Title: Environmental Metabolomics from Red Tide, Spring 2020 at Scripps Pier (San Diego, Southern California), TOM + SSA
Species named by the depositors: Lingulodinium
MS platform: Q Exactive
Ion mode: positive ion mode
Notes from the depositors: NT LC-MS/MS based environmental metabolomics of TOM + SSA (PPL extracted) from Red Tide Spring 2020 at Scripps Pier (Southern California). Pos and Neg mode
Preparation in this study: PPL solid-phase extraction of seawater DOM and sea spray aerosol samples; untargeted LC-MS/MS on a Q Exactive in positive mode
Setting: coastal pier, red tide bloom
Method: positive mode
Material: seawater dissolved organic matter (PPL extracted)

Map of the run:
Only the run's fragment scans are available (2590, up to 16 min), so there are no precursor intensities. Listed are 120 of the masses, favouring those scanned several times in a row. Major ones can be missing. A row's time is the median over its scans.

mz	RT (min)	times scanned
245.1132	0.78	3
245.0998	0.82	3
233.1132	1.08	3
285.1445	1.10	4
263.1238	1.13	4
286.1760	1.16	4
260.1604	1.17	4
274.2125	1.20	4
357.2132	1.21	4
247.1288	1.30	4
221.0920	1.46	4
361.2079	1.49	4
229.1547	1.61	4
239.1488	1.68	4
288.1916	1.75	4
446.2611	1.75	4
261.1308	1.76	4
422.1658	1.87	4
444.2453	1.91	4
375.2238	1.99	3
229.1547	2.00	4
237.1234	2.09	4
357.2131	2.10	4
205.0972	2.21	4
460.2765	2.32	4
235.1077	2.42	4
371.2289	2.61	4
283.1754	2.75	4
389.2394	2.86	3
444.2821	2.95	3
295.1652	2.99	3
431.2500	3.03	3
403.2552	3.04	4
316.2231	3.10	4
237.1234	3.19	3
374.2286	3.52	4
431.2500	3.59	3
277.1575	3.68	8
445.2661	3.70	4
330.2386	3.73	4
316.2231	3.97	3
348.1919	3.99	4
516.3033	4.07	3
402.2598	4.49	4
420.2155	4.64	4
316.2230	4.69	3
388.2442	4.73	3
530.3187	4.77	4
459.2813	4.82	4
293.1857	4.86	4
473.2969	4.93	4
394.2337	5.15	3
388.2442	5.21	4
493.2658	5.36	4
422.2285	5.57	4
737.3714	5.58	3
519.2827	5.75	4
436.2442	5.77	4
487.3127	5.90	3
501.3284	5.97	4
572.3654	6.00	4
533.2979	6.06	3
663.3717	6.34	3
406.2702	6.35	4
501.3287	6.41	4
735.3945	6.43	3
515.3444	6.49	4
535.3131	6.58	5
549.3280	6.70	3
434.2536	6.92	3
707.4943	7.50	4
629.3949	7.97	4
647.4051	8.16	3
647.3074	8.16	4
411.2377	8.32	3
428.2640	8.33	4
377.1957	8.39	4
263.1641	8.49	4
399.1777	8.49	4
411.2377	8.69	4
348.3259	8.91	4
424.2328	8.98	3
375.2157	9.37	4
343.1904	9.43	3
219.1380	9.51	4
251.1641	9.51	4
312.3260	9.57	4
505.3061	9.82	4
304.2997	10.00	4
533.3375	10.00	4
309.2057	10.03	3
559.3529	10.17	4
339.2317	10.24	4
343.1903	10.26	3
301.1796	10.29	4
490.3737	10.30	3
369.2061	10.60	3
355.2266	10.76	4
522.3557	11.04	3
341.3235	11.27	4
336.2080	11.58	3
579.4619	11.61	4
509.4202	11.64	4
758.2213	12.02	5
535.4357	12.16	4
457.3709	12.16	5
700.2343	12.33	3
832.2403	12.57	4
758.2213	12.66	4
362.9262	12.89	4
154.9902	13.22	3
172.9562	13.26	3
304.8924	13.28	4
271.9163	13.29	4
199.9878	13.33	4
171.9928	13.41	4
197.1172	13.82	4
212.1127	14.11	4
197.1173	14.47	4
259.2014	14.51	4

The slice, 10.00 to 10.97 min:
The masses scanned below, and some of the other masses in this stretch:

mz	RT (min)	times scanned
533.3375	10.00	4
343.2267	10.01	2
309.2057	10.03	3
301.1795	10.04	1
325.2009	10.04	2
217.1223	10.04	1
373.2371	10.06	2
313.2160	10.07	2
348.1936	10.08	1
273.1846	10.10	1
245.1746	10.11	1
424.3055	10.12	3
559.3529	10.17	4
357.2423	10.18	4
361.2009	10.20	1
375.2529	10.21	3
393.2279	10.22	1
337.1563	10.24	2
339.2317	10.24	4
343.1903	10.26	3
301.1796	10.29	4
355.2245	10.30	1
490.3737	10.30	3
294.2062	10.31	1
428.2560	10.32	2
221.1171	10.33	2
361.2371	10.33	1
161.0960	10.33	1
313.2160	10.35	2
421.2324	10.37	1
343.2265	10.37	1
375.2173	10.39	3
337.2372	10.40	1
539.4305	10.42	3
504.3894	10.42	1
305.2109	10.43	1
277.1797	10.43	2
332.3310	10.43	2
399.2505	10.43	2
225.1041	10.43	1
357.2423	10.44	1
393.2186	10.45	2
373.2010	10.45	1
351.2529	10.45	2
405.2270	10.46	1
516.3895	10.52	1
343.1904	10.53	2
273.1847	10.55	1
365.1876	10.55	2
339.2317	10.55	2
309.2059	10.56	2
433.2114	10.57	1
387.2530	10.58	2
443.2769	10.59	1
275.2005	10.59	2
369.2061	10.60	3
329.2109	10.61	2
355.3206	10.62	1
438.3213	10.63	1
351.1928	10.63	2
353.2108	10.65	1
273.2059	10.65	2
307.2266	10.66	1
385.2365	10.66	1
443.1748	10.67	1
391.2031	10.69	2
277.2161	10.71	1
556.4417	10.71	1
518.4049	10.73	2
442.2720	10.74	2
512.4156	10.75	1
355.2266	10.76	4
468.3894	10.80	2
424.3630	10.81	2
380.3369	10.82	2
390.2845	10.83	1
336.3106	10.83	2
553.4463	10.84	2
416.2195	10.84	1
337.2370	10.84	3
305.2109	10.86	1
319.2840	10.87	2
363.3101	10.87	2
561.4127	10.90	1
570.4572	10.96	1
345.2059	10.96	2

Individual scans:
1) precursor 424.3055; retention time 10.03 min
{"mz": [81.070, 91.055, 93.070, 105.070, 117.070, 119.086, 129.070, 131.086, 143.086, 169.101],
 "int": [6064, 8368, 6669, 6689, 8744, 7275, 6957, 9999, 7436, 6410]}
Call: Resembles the [M+NH4]+ spectrum of cholic acid (CC(CCC(=O)O)C1CCC2C3C(O)CC4CC(O)CCC4(C)C3CC(O)C12C, m/z 426.3214); the precursor differs by -H2. So [M+NH4]+ of C24H38O5. The formula is firmer than the structure.
Fragment ions:
169.101 = C13H13+
143.086 = C11H11+
131.086 = C10H11+
129.070 = C10H9+
119.086 = C9H11+
117.070 = C9H9+
105.070 = C8H9+
93.070 = C7H9+
91.055 = C7H7+
81.070 = C6H9+

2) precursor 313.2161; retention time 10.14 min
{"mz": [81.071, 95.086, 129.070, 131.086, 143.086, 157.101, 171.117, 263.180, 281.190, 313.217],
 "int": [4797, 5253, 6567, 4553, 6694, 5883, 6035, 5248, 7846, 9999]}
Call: Composition C21H29O2+; not identified further.
Fragment ions:
313.217 = C21H29O2+ precursor
281.190 = C20H25O+ (loss of CH4O)
263.180 = C20H23+
171.117 = C13H15+
157.101 = C12H13+
143.086 = C11H11+
131.086 = C10H11+
129.070 = C10H9+
95.086 = C7H11+
81.071 = C6H9+

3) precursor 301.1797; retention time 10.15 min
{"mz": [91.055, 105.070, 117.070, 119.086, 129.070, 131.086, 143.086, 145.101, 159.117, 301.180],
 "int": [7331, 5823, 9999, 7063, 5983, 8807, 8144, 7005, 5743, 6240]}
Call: Composition C19H25O3+; not identified further.
Fragment ions:
301.180 = C19H25O3+ precursor
159.117 = C12H15+
145.101 = C11H13+
143.086 = C11H11+
131.086 = C10H11+
129.070 = C10H9+
119.086 = C9H11+
117.070 = C9H9+
105.070 = C8H9+
91.055 = C7H7+

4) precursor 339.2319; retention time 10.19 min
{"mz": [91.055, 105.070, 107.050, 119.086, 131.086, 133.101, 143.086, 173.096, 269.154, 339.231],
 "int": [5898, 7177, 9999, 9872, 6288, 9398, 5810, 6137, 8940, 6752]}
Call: Composition C23H31O2+; not identified further.
Fragment ions:
339.231 = C23H31O2+ precursor
269.154 = C18H21O2+ (loss of C5H10)
173.096 = C12H13O+
143.086 = C11H11+
133.101 = C10H13+
131.086 = C10H11+
119.086 = C9H11+
107.050 = C7H7O+
105.070 = C8H9+
91.055 = C7H7+

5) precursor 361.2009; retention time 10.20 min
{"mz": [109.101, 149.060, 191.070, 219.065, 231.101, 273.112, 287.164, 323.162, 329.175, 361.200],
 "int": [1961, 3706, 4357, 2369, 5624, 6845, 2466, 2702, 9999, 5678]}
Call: Composition C21H29O5+; not identified further.
Fragment ions:
361.200 = C21H29O5+ precursor
329.175 = C20H25O4+ (loss of CH4O)
287.164 = C18H23O3+ (loss of C3H6O2)
273.112 = C16H17O4+ (loss of C5H12O)
231.101 = C14H15O3+
219.065 = C12H11O4+
191.070 = C11H11O3+
149.060 = C9H9O2+
109.101 = C8H13+

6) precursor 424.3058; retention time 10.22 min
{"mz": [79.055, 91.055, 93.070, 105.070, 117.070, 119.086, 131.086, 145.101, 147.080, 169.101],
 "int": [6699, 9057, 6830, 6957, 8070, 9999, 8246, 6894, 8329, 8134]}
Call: Likely formula C24H38O5 ([M+NH4]+, ion C24H42NO5+).
Fragment ions:
169.101 = C13H13+
147.080 = C10H11O+
145.101 = C11H13+
131.086 = C10H11+
119.086 = C9H11+
117.070 = C9H9+
105.070 = C8H9+
93.070 = C7H9+
91.055 = C7H7+
79.055 = C6H7+

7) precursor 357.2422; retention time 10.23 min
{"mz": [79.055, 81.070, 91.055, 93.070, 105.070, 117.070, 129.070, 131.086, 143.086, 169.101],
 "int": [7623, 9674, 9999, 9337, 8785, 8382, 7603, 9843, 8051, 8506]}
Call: Composition C23H33O3+; not identified further.
Fragment ions:
169.101 = C13H13+
143.086 = C11H11+
131.086 = C10H11+
129.070 = C10H9+
117.070 = C9H9+
105.070 = C8H9+
93.070 = C7H9+
91.055 = C7H7+
81.070 = C6H9+
79.055 = C6H7+

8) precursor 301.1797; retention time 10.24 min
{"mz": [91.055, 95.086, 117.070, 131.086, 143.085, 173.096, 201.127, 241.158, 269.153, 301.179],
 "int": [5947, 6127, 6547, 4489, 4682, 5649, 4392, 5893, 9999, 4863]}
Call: Composition C19H25O3+; not identified further.
Fragment ions:
301.179 = C19H25O3+ precursor
269.153 = C18H21O2+ (loss of CH4O)
241.158 = C17H21O+ (loss of C2H4O2)
201.127 = C14H17O+
173.096 = C12H13O+
143.085 = C11H11+
131.086 = C10H11+
117.070 = C9H9+
95.086 = C7H11+
91.055 = C7H7+

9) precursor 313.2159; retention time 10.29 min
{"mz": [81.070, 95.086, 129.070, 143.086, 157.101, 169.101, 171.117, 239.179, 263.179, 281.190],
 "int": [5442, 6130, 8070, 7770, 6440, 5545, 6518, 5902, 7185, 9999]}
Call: Composition C21H29O2+; not identified further.
Fragment ions:
281.190 = C20H25O+ (loss of CH4O)
263.179 = C20H23+
239.179 = C18H23+ (loss of C3H6O2)
171.117 = C13H15+
169.101 = C13H13+
157.101 = C12H13+
143.086 = C11H11+
129.070 = C10H9+
95.086 = C7H11+
81.070 = C6H9+

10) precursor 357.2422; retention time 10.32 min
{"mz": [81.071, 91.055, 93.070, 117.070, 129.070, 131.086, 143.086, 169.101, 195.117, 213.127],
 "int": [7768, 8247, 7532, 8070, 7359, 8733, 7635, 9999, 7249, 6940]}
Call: Composition C23H33O3+; not identified further.
Fragment ions:
213.127 = C15H17O+
195.117 = C15H15+
169.101 = C13H13+
143.086 = C11H11+
131.086 = C10H11+
129.070 = C10H9+
117.070 = C9H9+
93.070 = C7H9+
91.055 = C7H7+
81.071 = C6H9+

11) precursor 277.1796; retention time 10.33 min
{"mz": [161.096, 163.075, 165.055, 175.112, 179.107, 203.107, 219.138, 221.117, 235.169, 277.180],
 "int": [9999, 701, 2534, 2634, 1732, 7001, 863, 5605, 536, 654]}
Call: Composition C17H25O3+; not identified further.
Fragment ions:
277.180 = C17H25O3+ precursor
235.169 = C15H23O2+ (loss of C2H2O)
221.117 = C13H17O3+ (loss of C4H8)
219.138 = C14H19O2+ (loss of C3H6O)
203.107 = C13H15O2+ (loss of C4H10O)
179.107 = C11H15O2+ (loss of C6H10O)
175.112 = C12H15O+
165.055 = C9H9O3+
163.075 = C10H11O2+
161.096 = C11H13O+

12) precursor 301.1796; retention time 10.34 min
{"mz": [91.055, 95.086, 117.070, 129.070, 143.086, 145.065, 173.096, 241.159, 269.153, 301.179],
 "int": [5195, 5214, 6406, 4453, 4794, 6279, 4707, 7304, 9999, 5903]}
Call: Composition C19H25O3+; not identified further.
Fragment ions:
301.179 = C19H25O3+ precursor
269.153 = C18H21O2+ (loss of CH4O)
241.159 = C17H21O+ (loss of C2H4O2)
173.096 = C12H13O+
145.065 = C10H9O+
143.086 = C11H11+
129.070 = C10H9+
117.070 = C9H9+
95.086 = C7H11+
91.055 = C7H7+

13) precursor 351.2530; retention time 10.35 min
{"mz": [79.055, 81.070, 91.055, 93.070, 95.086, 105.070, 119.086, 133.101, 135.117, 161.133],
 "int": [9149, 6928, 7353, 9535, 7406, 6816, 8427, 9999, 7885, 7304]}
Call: Likely formula C21H34O4 ([M+H]+, ion C21H35O4+).
Fragment ions:
161.133 = C12H17+
135.117 = C10H15+
133.101 = C10H13+
119.086 = C9H11+
105.070 = C8H9+
95.086 = C7H11+
93.070 = C7H9+
91.055 = C7H7+
81.070 = C6H9+
79.055 = C6H7+

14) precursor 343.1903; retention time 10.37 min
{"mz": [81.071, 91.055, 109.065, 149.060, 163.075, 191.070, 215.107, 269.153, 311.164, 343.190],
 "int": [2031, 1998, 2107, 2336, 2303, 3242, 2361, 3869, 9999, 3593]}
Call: Composition C21H27O4+; not identified further.
Fragment ions:
343.190 = C21H27O4+ precursor
311.164 = C20H23O3+ (loss of CH4O)
269.153 = C18H21O2+ (loss of C3H6O2)
215.107 = C14H15O2+
191.070 = C11H11O3+
163.075 = C10H11O2+
149.060 = C9H9O2+
109.065 = C7H9O+
91.055 = C7H7+
81.071 = C6H9+

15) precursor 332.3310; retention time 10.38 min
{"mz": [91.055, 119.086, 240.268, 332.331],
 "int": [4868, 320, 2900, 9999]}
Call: Benzyl-dimethyl-tetradecylammonium, CCCCCCCCCCCCCC[N+](C)(C)Cc1ccccc1 or a close isomer (C23H42N, [M]+).
Fragment ions:
332.331 = C23H42N+ precursor
240.268 = C16H34N+ (loss of C7H8)
119.086 = C9H11+
91.055 = C7H7+
Structure candidates for C23H42N [M]+, most likely first:
Benzyl-dimethyl-tetradecylammonium, CCCCCCCCCCCCCC[N+](C)(C)Cc1ccccc1 (0.49)
other (0.51)

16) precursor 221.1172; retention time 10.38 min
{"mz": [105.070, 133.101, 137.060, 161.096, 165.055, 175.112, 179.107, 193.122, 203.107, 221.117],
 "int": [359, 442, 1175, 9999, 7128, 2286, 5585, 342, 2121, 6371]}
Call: Composition C13H17O3+; not identified further.
Fragment ions:
221.117 = C13H17O3+ precursor
203.107 = C13H15O2+ (loss of H2O)
179.107 = C11H15O2+ (loss of C2H2O)
175.112 = C12H15O+ (loss of CH2O2)
165.055 = C9H9O3+ (loss of C4H8)
161.096 = C11H13O+ (loss of C2H4O2)
137.060 = C8H9O2+ (loss of C5H8O)
133.101 = C10H13+ (loss of C3H4O3)

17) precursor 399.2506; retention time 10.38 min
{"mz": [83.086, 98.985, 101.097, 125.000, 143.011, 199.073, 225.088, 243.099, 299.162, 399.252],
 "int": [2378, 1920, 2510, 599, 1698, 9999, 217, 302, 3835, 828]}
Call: [M+H]+ of Tri(butoxyethyl)phosphate (C18H39O7P); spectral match. CCCCOCCOP(=O)(OCCOCCCC)OCCOCCCC.
Fragment ions:
399.252 = C18H40O7P+ precursor
299.162 = C12H28O6P+ from *OP(=O)(OCCOCCCC)OCCOCCCC
243.099 = C8H20O6P+
225.088 = C8H18O5P+
199.073 = C6H16O5P+
143.011 = C2H8O5P+
125.000 = C2H6O4P+
101.097 = C6H13O+ from *CCOCCCC
98.985 = H4O4P+
83.086 = C6H11+

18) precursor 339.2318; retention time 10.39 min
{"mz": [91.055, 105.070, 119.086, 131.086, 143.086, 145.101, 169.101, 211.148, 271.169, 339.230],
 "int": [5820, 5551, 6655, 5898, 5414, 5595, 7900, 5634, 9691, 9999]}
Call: Composition C23H31O2+; not identified further.
Fragment ions:
339.230 = C23H31O2+ precursor
271.169 = C18H23O2+ (loss of C5H8)
211.148 = C16H19+
169.101 = C13H13+
145.101 = C11H13+
143.086 = C11H11+
131.086 = C10H11+
119.086 = C9H11+
105.070 = C8H9+
91.055 = C7H7+

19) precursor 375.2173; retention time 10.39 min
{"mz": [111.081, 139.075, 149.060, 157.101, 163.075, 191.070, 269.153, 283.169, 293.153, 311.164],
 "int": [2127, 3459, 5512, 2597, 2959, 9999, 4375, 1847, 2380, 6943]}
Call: Composition C22H31O5+; not identified further.
Fragment ions:
311.164 = C20H23O3+
293.153 = C20H21O2+
283.169 = C19H23O2+ (loss of C3H8O3)
269.153 = C18H21O2+
191.070 = C11H11O3+
163.075 = C10H11O2+
157.101 = C12H13+
149.060 = C9H9O2+
139.075 = C8H11O2+
111.081 = C7H11O+

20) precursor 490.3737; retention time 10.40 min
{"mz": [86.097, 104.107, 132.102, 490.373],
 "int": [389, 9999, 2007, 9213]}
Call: Composition C26H52NO7+; not identified further.
Fragment ions:
490.373 = C26H52NO7+ precursor
132.102 = C6H14NO2+
104.107 = C5H14NO+

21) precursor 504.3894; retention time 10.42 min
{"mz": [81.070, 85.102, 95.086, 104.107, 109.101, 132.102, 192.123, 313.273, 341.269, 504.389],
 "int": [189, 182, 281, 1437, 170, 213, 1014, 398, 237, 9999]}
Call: Tentative formulas, best first: C27H54NO7+ 0.85. Under C27H54NO7+: fragments: 341.269 C20H37O4+, 313.273 C19H37O3+, 192.123 C8H18NO4+, 109.101 C8H13+, 95.086 C7H11+, 85.102 C6H13+, 81.070 C6H9+.

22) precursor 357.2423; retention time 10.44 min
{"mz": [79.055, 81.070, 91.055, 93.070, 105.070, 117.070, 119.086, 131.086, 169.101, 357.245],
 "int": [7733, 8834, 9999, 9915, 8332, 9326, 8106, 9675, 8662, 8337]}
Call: Composition C23H33O3+; not identified further.
Fragment ions:
357.245 = C23H33O3+ precursor
169.101 = C13H13+
131.086 = C10H11+
119.086 = C9H11+
117.070 = C9H9+
105.070 = C8H9+
93.070 = C7H9+
91.055 = C7H7+
81.070 = C6H9+
79.055 = C6H7+

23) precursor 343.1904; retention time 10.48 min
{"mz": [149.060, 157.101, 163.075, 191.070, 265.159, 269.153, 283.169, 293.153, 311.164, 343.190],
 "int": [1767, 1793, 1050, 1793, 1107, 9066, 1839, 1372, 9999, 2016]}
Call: Composition C21H27O4+; not identified further.
Fragment ions:
343.190 = C21H27O4+ precursor
311.164 = C20H23O3+ (loss of CH4O)
293.153 = C20H21O2+
283.169 = C19H23O2+ (loss of C2H4O2)
269.153 = C18H21O2+ (loss of C3H6O2)
265.159 = C19H21O+ (loss of C2H6O3)
191.070 = C11H11O3+
163.075 = C10H11O2+
157.101 = C12H13+
149.060 = C9H9O2+

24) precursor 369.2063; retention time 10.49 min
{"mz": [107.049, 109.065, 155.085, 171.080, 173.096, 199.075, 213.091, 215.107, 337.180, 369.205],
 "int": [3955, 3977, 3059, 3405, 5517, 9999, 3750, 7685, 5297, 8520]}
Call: Composition C23H29O4+; not identified further.
Fragment ions:
369.205 = C23H29O4+ precursor
337.180 = C22H25O3+ (loss of CH4O)
215.107 = C14H15O2+
213.091 = C14H13O2+
199.075 = C13H11O2+
173.096 = C12H13O+
171.080 = C12H11O+
155.085 = C12H11+
109.065 = C7H9O+
107.049 = C7H7O+

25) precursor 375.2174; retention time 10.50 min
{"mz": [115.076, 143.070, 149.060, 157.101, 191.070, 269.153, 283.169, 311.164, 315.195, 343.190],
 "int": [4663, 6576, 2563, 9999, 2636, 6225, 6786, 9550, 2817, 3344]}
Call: Composition C22H31O5+; not identified further.
Fragment ions:
343.190 = C21H27O4+ (loss of CH4O)
315.195 = C20H27O3+ (loss of C2H4O2)
311.164 = C20H23O3+
283.169 = C19H23O2+ (loss of C3H8O3)
269.153 = C18H21O2+
191.070 = C11H11O3+
157.101 = C12H13+
149.060 = C9H9O2+
143.070 = C7H11O3+
115.076 = C6H11O2+

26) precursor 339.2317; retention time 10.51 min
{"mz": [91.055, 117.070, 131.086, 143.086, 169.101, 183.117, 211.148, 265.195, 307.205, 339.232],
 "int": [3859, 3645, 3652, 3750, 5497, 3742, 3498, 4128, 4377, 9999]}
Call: Composition C23H31O2+; not identified further.
Fragment ions:
339.232 = C23H31O2+ precursor
307.205 = C22H27O+ (loss of CH4O)
265.195 = C20H25+ (loss of C3H6O2)
211.148 = C16H19+
183.117 = C14H15+
169.101 = C13H13+
143.086 = C11H11+
131.086 = C10H11+
117.070 = C9H9+
91.055 = C7H7+

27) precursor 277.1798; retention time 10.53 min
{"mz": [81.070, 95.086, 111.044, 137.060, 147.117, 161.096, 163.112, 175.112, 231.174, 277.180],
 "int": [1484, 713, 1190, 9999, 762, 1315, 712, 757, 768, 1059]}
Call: Composition C17H25O3+; not identified further.
Fragment ions:
277.180 = C17H25O3+ precursor
231.174 = C16H23O+ (loss of CH2O2)
175.112 = C12H15O+
163.112 = C11H15O+
161.096 = C11H13O+
147.117 = C11H15+
137.060 = C8H9O2+
111.044 = C6H7O2+
95.086 = C7H11+
81.070 = C6H9+

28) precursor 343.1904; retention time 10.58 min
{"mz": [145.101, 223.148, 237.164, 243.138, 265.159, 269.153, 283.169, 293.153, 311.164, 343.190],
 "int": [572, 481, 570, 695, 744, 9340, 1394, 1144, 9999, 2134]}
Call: Composition C21H27O4+; not identified further.
Fragment ions:
343.190 = C21H27O4+ precursor
311.164 = C20H23O3+ (loss of CH4O)
293.153 = C20H21O2+
283.169 = C19H23O2+ (loss of C2H4O2)
269.153 = C18H21O2+ (loss of C3H6O2)
265.159 = C19H21O+ (loss of C2H6O3)
243.138 = C16H19O2+
237.164 = C18H21+
223.148 = C17H19+
145.101 = C11H13+

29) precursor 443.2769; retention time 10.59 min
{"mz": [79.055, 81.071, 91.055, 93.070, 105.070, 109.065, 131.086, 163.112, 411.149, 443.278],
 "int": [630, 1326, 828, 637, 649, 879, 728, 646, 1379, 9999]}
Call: Composition C25H40NaO5+; not identified further. This ion alone may not settle the call.
Fragment ions:
443.278 = C25H40NaO5+ precursor
163.112 = C11H15O+
131.086 = C10H11+
109.065 = C7H9O+
105.070 = C8H9+
93.070 = C7H9+
91.055 = C7H7+
81.071 = C6H9+
79.055 = C6H7+

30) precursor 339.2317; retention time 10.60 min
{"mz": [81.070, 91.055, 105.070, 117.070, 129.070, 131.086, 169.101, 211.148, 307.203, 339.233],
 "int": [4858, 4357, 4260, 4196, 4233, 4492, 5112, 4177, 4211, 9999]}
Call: Composition C23H31O2+; not identified further.
Fragment ions:
339.233 = C23H31O2+ precursor
211.148 = C16H19+
169.101 = C13H13+
131.086 = C10H11+
129.070 = C10H9+
117.070 = C9H9+
105.070 = C8H9+
91.055 = C7H7+
81.070 = C6H9+

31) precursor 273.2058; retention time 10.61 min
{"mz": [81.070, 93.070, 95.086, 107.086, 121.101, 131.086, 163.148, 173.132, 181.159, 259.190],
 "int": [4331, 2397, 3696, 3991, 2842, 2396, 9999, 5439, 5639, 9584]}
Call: Likely formula C15H28O4 ([M+H]+, ion C15H29O4+).
Fragment ions:
259.190 = C14H27O4+ (loss of CH2)
181.159 = C12H21O+ (loss of C3H8O3)
173.132 = C13H17+
163.148 = C12H19+
131.086 = C10H11+
121.101 = C9H13+
107.086 = C8H11+
95.086 = C7H11+
93.070 = C7H9+
81.070 = C6H9+
Structure candidates for C15H28O4 [M+H]+, most likely first:
Dimethyl brassylate, COC(=O)CCCCCCCCCCCC(=O)OC (0.15)
other (0.85)

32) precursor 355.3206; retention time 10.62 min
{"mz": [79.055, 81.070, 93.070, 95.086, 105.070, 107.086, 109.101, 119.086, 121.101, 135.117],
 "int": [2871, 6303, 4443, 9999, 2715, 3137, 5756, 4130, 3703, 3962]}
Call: Likely formula C22H42O3 ([M+H]+, ion C22H43O3+).
Fragment ions:
135.117 = C10H15+
121.101 = C9H13+
119.086 = C9H11+
109.101 = C8H13+
107.086 = C8H11+
105.070 = C8H9+
95.086 = C7H11+
93.070 = C7H9+
81.070 = C6H9+
79.055 = C6H7+

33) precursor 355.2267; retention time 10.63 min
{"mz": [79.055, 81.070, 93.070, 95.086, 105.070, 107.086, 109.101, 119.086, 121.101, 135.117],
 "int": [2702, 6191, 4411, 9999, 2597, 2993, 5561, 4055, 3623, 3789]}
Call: Composition C23H31O3+; not identified further.
Fragment ions:
135.117 = C10H15+
121.101 = C9H13+
119.086 = C9H11+
109.101 = C8H13+
107.086 = C8H11+
105.070 = C8H9+
95.086 = C7H11+
93.070 = C7H9+
81.070 = C6H9+
79.055 = C6H7+

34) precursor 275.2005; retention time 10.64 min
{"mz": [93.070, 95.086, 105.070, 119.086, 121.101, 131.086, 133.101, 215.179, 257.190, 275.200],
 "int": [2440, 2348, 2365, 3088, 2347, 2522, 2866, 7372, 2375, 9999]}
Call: Composition C18H27O2+; not identified further.
Fragment ions:
275.200 = C18H27O2+ precursor
257.190 = C18H25O+ (loss of H2O)
215.179 = C16H23+ (loss of C2H4O2)
133.101 = C10H13+
131.086 = C10H11+
121.101 = C9H13+
119.086 = C9H11+
105.070 = C8H9+
95.086 = C7H11+
93.070 = C7H9+

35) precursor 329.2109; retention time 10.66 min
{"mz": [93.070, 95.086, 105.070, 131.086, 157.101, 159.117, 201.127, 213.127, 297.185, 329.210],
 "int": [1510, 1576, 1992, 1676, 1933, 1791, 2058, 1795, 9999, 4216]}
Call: Composition C21H29O3+; not identified further.
Fragment ions:
329.210 = C21H29O3+ precursor
297.185 = C20H25O2+ (loss of CH4O)
213.127 = C15H17O+
201.127 = C14H17O+
159.117 = C12H15+
157.101 = C12H13+
131.086 = C10H11+
105.070 = C8H9+
95.086 = C7H11+
93.070 = C7H9+

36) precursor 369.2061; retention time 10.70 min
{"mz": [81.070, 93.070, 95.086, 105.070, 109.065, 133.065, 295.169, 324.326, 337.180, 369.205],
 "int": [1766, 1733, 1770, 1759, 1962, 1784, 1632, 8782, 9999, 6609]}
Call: Composition C23H29O4+; not identified further.
Fragment ions:
369.205 = C23H29O4+ precursor
337.180 = C22H25O3+ (loss of CH4O)
295.169 = C20H23O2+ (loss of C3H6O2)
133.065 = C9H9O+
109.065 = C7H9O+
105.070 = C8H9+
95.086 = C7H11+
93.070 = C7H9+
81.070 = C6H9+

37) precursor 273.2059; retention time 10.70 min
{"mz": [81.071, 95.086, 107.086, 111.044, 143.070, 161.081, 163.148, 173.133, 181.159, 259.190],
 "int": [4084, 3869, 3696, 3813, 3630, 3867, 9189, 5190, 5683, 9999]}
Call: Likely formula C15H28O4 ([M+H]+, ion C15H29O4+). Likely class: Fatty Acyls.
Fragment ions:
259.190 = C14H27O4+ (loss of CH2)
181.159 = C12H21O+ (loss of C3H8O3)
173.133 = C13H17+
163.148 = C12H19+
161.081 = C7H13O4+
143.070 = C7H11O3+
111.044 = C6H7O2+
107.086 = C8H11+
95.086 = C7H11+
81.071 = C6H9+

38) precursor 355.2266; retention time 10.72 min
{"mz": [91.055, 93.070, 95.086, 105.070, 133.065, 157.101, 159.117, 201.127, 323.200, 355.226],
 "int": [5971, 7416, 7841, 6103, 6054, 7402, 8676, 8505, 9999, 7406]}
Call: Composition C23H31O3+; not identified further.
Fragment ions:
355.226 = C23H31O3+ precursor
323.200 = C22H27O2+ (loss of CH4O)
201.127 = C14H17O+
159.117 = C12H15+
157.101 = C12H13+
133.065 = C9H9O+
105.070 = C8H9+
95.086 = C7H11+
93.070 = C7H9+
91.055 = C7H7+

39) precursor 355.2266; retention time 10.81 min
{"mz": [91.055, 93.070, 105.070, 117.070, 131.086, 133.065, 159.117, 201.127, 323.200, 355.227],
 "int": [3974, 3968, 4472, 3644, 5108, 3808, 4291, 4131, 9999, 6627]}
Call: Composition C23H31O3+; not identified further.
Fragment ions:
355.227 = C23H31O3+ precursor
323.200 = C22H27O2+ (loss of CH4O)
201.127 = C14H17O+
159.117 = C12H15+
133.065 = C9H9O+
131.086 = C10H11+
117.070 = C9H9+
105.070 = C8H9+
93.070 = C7H9+
91.055 = C7H7+

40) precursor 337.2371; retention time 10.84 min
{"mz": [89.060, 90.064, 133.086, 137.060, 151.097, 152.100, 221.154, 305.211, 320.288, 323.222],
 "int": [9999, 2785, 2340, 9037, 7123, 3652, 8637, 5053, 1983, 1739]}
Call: Likely formula C20H32O4 ([M+H]+, ion C20H33O4+).
Fragment ions:
323.222 = C19H31O4+ (loss of CH2)
305.211 = C19H29O3+ (loss of CH4O)
221.154 = C14H21O2+
151.097 = C6H15O4+
137.060 = C8H9O2+

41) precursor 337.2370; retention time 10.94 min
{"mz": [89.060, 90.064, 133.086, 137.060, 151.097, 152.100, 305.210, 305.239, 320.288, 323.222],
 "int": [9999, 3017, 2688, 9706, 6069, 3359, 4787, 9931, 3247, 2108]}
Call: Likely formula C20H32O4 ([M+H]+, ion C20H33O4+).
Fragment ions:
323.222 = C19H31O4+ (loss of CH2)
305.210 = C19H29O3+ (loss of CH4O)
151.097 = C6H15O4+
137.060 = C8H9O2+

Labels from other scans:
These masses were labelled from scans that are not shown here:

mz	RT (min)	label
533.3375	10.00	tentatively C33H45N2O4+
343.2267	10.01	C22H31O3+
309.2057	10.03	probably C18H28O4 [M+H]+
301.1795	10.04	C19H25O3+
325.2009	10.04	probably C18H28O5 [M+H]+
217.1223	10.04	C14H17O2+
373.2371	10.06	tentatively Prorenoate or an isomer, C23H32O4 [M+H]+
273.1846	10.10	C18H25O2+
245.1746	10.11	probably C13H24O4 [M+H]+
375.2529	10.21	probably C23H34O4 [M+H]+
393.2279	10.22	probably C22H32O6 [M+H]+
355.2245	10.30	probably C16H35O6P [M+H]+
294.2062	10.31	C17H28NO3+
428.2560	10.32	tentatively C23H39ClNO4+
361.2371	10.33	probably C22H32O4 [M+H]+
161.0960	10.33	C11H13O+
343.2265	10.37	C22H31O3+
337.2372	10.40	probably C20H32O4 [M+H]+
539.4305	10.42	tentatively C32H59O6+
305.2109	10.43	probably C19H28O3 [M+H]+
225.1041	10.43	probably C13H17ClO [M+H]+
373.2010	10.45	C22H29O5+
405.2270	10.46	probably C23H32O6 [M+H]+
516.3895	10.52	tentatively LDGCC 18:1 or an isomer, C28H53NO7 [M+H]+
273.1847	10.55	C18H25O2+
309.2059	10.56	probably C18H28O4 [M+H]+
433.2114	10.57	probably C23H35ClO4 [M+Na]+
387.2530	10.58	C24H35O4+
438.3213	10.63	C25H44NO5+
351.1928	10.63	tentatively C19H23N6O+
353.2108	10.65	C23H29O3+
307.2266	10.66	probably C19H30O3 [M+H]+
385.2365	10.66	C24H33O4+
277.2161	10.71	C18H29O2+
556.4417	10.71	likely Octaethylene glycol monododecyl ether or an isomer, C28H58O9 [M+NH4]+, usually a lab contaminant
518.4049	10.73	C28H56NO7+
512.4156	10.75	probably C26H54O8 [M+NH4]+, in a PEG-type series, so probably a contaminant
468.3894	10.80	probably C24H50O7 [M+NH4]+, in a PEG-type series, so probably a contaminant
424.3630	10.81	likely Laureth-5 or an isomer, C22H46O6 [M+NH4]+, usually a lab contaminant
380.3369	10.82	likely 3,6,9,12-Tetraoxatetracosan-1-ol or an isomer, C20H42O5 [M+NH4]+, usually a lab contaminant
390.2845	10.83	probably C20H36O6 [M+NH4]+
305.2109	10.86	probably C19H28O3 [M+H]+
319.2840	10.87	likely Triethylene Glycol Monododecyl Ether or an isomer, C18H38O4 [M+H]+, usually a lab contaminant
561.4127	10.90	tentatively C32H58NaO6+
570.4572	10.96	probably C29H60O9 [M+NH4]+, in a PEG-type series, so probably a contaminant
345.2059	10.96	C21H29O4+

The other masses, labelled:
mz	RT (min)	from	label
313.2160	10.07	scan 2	C21H29O2+
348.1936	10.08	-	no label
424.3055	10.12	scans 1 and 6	probably C24H38O5 [M+NH4]+
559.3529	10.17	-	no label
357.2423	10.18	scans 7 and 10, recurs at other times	C23H33O3+ (perhaps background, or a peak's tail)
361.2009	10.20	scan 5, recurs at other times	C21H29O5+ (perhaps background, or a peak's tail)
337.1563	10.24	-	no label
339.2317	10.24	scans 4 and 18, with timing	probably [M+H-2H2O]+ of the molecule that gives 375.2529 (C23H34O4)
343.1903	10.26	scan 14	C21H27O4+
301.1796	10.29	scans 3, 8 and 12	C19H25O3+
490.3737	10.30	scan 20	C26H52NO7+
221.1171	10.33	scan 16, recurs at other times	C13H17O3+ (perhaps background, or a peak's tail)
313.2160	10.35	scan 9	C21H29O2+
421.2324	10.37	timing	probably [M+Na]+ of the molecule that gives 399.2505 (putatively Tri(butoxyethyl)phosphate), usually a lab contaminant
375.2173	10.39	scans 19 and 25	C22H31O5+
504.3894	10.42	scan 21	no label
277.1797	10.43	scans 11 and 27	C17H25O3+
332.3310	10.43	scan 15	Benzyl-dimethyl-tetradecylammonium or an isomer, C23H42N [M]+, usually a lab contaminant
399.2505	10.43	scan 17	putatively Tri(butoxyethyl)phosphate, C18H39O7P [M+H]+, usually a lab contaminant
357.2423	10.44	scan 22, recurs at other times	C23H33O3+ (perhaps background, or a peak's tail)
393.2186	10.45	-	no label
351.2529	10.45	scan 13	probably C21H34O4 [M+H]+
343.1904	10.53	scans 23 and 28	C21H27O4+
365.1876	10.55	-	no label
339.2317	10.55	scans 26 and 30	C23H31O2+
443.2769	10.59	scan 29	probably C25H40NaO5+
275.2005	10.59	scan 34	C18H27O2+
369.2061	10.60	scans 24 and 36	C23H29O4+
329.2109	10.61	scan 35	C21H29O3+
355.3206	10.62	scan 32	probably C22H42O3 [M+H]+
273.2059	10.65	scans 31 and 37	probably C15H28O4 [M+H]+
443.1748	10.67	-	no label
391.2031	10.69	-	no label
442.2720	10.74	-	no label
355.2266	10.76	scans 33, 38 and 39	C23H31O3+
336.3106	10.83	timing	probably [M+NH4]+ of the molecule that gives 319.2840 (likely Triethylene Glycol Monododecyl Ether or an isomer), usually a lab contaminant
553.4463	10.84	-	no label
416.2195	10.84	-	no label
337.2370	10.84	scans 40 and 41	probably C20H32O4 [M+H]+
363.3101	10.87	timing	probably [M+H]+ of the molecule that gives 380.3369 (likely 3,6,9,12-Tetraoxatetracosan-1-ol or an isomer), usually a lab contaminant

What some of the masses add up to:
- At 10.21 min, 2 masses probably come from one molecule, C23H34O4: 375.2529 [M+H]+ and 339.2317 [M+H-2H2O]+.
- At 10.43 min, 2 masses probably come from one molecule, putatively Tri(butoxyethyl)phosphate (C18H39O7P), usually a lab contaminant: 399.2505 [M+H]+ and 421.2324 [M+Na]+.
- At 10.82 min, 2 masses probably come from one molecule, likely 3,6,9,12-Tetraoxatetracosan-1-ol or an isomer (C20H42O5), usually a lab contaminant: 380.3369 [M+NH4]+ and 363.3101 [M+H]+.
- At 10.87 min, 2 masses probably come from one molecule, likely Triethylene Glycol Monododecyl Ether or an isomer (C18H38O4), usually a lab contaminant: 319.2840 [M+H]+ and 336.3106 [M+NH4]+.